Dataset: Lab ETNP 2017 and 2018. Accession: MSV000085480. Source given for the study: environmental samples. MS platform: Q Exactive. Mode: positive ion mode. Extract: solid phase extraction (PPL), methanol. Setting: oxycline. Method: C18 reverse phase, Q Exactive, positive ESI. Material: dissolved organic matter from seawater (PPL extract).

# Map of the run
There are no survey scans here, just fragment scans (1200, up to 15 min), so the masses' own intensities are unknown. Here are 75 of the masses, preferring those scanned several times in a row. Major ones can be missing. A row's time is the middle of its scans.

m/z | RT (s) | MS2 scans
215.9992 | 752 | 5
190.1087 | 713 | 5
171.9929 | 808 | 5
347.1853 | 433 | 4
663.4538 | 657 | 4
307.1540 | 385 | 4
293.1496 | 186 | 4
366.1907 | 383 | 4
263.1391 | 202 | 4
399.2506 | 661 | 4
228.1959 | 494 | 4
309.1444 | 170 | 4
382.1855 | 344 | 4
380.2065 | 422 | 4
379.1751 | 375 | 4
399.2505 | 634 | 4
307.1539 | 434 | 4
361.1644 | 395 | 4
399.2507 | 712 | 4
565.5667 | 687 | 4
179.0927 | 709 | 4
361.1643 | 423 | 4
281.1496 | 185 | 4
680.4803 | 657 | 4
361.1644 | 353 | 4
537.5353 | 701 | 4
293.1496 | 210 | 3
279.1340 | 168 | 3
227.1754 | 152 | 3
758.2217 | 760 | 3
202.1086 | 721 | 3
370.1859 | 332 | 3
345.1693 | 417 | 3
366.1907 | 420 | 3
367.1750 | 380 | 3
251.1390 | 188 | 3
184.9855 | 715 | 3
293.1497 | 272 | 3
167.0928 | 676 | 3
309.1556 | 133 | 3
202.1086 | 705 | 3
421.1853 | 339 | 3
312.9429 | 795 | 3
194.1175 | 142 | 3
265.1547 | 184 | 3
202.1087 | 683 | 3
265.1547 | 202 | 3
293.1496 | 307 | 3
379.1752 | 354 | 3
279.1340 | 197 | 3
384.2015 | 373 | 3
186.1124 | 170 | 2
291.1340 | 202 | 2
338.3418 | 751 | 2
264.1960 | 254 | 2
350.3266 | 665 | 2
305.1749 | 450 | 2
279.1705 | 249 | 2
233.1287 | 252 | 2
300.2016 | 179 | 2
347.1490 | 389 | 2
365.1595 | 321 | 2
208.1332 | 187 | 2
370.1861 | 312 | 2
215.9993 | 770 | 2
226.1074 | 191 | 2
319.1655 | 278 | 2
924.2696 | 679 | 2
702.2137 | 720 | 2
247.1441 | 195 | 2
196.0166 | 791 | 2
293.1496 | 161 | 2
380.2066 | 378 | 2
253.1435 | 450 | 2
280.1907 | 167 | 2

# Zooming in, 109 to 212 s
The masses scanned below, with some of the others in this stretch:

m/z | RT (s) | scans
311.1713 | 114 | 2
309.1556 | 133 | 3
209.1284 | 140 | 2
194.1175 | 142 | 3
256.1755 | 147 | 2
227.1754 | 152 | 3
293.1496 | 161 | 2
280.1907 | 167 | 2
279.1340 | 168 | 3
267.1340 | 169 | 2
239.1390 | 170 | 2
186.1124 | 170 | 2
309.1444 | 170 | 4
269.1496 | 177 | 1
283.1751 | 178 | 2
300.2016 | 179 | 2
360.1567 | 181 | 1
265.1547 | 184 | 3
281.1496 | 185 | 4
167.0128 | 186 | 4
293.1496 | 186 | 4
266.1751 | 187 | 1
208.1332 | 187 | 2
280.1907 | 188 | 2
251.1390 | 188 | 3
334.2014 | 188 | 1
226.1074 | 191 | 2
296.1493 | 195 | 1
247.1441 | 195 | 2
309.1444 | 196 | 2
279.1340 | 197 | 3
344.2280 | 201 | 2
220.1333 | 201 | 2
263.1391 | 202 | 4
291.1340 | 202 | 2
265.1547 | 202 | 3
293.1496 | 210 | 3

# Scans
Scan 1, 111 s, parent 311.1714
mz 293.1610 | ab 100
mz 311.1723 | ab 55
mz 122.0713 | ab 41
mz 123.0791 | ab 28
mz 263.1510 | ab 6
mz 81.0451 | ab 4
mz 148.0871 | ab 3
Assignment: Assigned ions: 293.1610 C14H21N4O3+, 263.1510 C13H19N4O2+, 122.0713 C6H8N3+, 81.0451 C4H5N2+. Best formula C14H22N4O4 as [M+H]+; not identified further.

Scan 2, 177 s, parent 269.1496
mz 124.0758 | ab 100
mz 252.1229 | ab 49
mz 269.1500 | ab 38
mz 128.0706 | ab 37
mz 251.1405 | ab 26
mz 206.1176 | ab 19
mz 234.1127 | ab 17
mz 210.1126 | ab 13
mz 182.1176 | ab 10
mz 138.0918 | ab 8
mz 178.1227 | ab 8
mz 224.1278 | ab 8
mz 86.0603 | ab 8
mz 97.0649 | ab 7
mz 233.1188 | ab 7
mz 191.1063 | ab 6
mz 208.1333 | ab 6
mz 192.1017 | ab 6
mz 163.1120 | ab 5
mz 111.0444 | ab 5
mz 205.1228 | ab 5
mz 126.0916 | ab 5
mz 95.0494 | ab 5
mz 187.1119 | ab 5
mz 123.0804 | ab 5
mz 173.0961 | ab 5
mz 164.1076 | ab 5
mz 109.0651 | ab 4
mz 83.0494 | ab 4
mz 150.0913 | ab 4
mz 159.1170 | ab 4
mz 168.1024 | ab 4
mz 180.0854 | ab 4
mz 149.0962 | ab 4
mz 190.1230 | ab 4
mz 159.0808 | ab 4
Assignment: Tentative composition C13H21N2O4+. Confidence 0.82.

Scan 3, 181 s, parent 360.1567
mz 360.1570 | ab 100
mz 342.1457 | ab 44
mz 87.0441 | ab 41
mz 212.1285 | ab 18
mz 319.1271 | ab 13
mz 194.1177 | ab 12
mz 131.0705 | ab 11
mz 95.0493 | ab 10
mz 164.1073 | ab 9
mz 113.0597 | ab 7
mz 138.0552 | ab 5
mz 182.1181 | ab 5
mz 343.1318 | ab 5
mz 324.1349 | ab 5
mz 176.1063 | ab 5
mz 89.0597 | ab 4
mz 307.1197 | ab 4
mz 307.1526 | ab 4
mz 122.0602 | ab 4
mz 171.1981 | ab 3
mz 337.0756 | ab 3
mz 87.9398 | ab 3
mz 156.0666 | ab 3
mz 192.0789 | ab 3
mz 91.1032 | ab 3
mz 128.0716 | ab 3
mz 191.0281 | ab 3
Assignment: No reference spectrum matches. Formula candidates: C21H23NNaO3+ 0.10. Neutral losses: H2O to 342.1457, 2 H2O to 324.1349. Low-mass fragments fit 164.1073 C10H14NO+, 131.0705 C6H11O3+, 113.0597 C6H9O2+, 95.0493 C6H7O+, 87.0441 C4H7O2+.

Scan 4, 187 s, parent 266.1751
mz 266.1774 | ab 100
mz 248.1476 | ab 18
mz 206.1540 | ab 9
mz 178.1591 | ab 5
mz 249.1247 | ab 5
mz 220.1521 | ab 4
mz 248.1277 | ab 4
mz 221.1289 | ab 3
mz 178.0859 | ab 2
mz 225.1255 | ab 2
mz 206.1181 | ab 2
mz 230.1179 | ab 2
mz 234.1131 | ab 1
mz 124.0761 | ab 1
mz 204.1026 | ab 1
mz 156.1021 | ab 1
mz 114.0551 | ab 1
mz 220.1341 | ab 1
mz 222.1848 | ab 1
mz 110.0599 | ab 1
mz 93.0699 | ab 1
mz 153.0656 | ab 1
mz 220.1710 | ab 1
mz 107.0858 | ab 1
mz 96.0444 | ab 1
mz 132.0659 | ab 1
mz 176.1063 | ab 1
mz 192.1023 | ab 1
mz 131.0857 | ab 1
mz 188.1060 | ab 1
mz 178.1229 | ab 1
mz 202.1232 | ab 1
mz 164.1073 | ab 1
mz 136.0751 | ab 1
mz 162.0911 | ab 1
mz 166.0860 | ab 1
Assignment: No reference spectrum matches. Formula: undetermined. Neutral losses: C2H4O2 to 206.1540. Low-mass fragments fit 156.1021 C8H14NO2+, 124.0761 C7H10NO+, 114.0551 C5H8NO2+, 110.0599 C6H8NO+, 93.0699 C7H9+.

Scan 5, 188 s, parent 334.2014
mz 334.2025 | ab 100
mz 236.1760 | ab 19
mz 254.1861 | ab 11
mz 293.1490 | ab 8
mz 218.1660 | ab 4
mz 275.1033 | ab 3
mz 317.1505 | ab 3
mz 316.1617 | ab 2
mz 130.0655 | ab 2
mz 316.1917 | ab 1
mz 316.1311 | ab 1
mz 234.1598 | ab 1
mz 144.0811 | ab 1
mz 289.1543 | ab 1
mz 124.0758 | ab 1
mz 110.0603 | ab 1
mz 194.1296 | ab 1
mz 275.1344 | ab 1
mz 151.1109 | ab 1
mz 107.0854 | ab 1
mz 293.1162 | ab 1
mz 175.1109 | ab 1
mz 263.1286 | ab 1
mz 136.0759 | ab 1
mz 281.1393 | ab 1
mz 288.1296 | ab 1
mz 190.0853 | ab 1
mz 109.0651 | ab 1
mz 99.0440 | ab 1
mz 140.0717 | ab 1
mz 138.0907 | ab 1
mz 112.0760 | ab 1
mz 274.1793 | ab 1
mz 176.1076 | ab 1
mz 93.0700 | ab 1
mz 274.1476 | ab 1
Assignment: Tentative composition C19H28NO4+. This scan alone may not settle the call.

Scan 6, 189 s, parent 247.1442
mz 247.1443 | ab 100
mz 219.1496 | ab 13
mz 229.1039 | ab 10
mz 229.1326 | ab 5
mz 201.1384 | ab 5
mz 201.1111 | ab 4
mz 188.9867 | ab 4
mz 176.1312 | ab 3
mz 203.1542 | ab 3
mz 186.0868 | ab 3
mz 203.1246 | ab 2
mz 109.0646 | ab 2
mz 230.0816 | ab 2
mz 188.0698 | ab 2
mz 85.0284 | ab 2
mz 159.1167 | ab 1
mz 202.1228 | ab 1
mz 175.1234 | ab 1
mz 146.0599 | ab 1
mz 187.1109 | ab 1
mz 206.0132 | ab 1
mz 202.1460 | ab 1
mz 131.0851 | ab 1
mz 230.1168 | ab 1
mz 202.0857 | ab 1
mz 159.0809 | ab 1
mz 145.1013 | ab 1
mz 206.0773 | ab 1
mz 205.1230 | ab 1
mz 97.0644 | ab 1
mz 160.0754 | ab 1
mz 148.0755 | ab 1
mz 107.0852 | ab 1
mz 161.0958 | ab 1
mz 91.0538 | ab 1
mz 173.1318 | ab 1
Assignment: Composition C14H19N2O2+; not identified further. Confidence 0.93.

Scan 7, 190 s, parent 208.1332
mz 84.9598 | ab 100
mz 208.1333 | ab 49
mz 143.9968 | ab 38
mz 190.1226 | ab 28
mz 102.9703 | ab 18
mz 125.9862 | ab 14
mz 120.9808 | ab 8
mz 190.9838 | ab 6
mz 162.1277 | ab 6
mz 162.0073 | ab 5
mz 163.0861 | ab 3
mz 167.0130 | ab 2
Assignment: Composition C12H18NO2+; not identified further. This scan alone may not settle the call. Much of the strong signal is not assigned to this ion.

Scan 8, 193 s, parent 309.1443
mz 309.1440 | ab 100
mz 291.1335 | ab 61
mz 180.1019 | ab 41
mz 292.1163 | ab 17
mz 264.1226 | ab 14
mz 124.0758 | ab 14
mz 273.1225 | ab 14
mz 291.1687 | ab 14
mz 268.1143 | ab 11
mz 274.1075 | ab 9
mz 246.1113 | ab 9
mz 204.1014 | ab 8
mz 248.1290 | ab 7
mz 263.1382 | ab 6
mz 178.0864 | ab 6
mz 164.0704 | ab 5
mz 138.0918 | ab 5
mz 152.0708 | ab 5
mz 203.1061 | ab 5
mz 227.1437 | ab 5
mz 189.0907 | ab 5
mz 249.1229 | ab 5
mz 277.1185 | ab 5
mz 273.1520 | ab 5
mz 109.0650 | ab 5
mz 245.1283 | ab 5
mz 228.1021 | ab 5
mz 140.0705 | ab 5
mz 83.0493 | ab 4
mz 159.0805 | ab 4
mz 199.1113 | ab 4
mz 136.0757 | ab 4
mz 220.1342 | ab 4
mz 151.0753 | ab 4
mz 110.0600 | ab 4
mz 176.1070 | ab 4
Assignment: Composition C15H21N2O5+; not identified further. Confidence 0.99.

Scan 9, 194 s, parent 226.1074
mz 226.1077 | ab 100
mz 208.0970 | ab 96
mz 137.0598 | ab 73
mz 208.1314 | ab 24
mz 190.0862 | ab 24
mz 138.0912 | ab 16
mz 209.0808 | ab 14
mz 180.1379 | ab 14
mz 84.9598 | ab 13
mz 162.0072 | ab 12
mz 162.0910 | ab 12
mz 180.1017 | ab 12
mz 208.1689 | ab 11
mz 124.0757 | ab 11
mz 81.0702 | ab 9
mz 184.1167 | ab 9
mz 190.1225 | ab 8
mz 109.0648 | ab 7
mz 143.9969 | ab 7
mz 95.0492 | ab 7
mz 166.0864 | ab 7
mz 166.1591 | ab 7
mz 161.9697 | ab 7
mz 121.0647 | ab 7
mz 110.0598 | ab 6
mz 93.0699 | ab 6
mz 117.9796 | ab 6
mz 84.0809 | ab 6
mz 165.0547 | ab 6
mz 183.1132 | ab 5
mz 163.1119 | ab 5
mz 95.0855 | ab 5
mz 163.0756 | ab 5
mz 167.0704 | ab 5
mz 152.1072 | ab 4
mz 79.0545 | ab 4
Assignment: Likely formula C11H15NO4 ([M+H]+, ion C11H16NO4+). Confidence 0.86.

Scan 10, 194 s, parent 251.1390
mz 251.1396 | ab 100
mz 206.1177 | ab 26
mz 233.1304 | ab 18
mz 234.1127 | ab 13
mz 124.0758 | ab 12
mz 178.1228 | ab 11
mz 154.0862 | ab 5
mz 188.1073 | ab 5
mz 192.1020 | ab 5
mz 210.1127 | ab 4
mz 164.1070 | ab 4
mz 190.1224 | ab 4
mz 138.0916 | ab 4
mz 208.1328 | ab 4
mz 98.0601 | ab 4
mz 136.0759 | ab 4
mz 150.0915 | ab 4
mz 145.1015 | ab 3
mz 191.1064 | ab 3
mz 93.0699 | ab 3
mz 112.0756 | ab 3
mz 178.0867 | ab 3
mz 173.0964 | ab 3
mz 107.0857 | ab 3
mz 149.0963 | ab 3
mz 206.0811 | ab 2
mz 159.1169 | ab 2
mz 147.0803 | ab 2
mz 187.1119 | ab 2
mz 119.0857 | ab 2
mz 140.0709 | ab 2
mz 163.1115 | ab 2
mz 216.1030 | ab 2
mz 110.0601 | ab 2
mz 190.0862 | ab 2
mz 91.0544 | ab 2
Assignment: Likely formula C13H18N2O3 ([M+H]+, ion C13H19N2O3+). Confidence 0.70.

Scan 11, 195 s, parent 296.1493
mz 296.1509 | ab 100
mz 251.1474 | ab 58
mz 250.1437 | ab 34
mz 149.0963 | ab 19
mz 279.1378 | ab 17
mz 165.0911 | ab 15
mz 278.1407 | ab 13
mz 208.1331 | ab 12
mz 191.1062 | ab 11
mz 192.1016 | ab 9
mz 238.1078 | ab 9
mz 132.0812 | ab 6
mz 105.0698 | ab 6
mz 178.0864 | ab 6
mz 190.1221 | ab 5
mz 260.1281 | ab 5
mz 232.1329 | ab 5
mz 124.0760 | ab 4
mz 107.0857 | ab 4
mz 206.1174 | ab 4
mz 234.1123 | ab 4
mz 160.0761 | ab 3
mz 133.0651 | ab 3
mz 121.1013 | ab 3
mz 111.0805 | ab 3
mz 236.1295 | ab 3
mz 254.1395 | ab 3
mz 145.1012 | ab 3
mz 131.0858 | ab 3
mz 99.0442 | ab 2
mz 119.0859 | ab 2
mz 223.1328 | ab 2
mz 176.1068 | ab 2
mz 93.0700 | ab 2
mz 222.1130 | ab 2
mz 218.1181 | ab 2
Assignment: Assigned product ions: 250.1437 C14H20NO3+, 208.1331 C12H18NO2+, 192.1016 C11H14NO2+, 191.1062 C12H15O2+, 165.0911 C10H13O2+, 149.0963 C10H13O+. Likely formula C15H21NO5 ([M+H]+, ion C15H22NO5+). Confidence 0.86.

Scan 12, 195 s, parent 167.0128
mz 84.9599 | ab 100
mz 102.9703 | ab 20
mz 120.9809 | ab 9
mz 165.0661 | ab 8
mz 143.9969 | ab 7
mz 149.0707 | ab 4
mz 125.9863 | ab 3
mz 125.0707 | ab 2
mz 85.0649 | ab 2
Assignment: Reads as inorganic or metal-containing ion. Confidence 0.80.

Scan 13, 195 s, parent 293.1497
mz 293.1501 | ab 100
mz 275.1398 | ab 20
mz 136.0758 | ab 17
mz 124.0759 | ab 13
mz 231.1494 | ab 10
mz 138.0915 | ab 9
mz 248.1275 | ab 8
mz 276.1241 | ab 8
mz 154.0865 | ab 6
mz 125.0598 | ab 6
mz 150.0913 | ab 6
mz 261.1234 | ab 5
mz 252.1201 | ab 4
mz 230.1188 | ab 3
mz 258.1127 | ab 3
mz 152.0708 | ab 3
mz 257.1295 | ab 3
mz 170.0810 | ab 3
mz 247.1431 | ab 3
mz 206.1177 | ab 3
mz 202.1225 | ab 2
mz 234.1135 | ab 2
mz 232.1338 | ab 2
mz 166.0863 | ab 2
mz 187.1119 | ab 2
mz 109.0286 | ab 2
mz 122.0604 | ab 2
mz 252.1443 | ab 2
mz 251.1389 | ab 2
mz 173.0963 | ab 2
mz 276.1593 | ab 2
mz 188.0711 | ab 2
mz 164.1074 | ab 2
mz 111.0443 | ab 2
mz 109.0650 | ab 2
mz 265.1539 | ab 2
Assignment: Composition C15H21N2O4+; not identified further. Confidence 0.98.
Candidates for C15H20N2O4 [M+H]+, with the chance of each: Epiderstatin, CC1CC(C)C(O)=NC1=CC(=O)CC1CC(=O)N=C(O)C1 (0.11) | Bripiodionen, CC(C)C1OC(=C2C(=O)C(CC(N)=O)N=C2O)C=CC1C (0.06) | none of these (0.83)

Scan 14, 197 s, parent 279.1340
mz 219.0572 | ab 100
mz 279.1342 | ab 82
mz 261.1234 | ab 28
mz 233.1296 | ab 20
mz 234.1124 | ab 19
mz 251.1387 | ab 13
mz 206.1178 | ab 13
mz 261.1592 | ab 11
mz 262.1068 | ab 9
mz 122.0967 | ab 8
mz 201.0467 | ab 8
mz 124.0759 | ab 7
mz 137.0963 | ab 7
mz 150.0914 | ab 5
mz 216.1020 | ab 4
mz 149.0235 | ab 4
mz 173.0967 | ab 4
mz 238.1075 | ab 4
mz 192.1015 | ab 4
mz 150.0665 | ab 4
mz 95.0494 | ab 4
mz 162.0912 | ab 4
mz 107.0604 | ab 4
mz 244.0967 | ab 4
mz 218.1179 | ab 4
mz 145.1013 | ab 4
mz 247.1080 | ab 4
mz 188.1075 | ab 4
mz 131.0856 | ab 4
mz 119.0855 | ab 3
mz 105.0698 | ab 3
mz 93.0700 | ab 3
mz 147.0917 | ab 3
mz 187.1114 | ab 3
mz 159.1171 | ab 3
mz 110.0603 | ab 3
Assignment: Composition C14H19N2O4+; not identified further. This scan alone may not settle the call.

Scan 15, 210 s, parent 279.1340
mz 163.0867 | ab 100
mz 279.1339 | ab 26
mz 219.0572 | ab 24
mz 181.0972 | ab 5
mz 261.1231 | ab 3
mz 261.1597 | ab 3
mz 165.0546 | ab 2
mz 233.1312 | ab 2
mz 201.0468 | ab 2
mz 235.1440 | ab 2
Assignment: Fragments: 181.0972 C9H13N2O2+, 163.0867 C9H11N2O+. Tentative composition C14H19N2O4+. Confidence 0.84.

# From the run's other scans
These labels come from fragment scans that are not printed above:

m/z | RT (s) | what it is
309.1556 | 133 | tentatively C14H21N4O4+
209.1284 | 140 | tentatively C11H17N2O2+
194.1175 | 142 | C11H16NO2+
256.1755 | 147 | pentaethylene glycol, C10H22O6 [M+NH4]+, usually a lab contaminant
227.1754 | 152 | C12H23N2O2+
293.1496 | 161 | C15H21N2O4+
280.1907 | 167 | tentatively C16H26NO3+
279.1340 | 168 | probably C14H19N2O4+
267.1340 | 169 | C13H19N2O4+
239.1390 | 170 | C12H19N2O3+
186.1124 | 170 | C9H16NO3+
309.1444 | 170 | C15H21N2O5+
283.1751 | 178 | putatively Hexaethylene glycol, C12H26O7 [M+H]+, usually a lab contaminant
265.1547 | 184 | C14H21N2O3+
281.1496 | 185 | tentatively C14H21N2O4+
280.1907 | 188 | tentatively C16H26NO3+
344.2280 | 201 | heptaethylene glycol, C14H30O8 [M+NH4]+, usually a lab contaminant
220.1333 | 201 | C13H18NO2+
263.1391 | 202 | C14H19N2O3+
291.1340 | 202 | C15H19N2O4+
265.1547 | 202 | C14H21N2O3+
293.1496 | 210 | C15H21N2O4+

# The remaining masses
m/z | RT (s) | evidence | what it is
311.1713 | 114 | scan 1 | probably C14H22N4O4 [M+H]+
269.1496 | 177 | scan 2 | tentatively C13H21N2O4+
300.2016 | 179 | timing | probably [M+NH4]+ of the molecule that gives 283.1751 (putatively Hexaethylene glycol), usually a lab contaminant
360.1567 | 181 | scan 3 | unknown
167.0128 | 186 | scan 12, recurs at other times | probably an inorganic or metal-containing ion (perhaps background, or a peak's tail)
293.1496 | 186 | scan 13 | C15H21N2O4+
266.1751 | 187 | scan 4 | unknown
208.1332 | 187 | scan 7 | probably C12H18NO2+ (the spectrum may be mixed)
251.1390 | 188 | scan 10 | probably C13H18N2O3 [M+H]+
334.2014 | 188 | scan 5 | tentatively C19H28NO4+
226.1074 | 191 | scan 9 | probably C11H15NO4 [M+H]+
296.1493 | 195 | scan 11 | probably C15H21NO5 [M+H]+
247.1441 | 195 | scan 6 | C14H19N2O2+
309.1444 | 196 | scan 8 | C15H21N2O5+
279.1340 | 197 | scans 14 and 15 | probably C14H19N2O4+

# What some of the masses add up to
- At 178 s, 2 masses probably come from one molecule, putatively Hexaethylene glycol (C12H26O7), usually a lab contaminant: 283.1751 [M+H]+ and 300.2016 [M+NH4]+.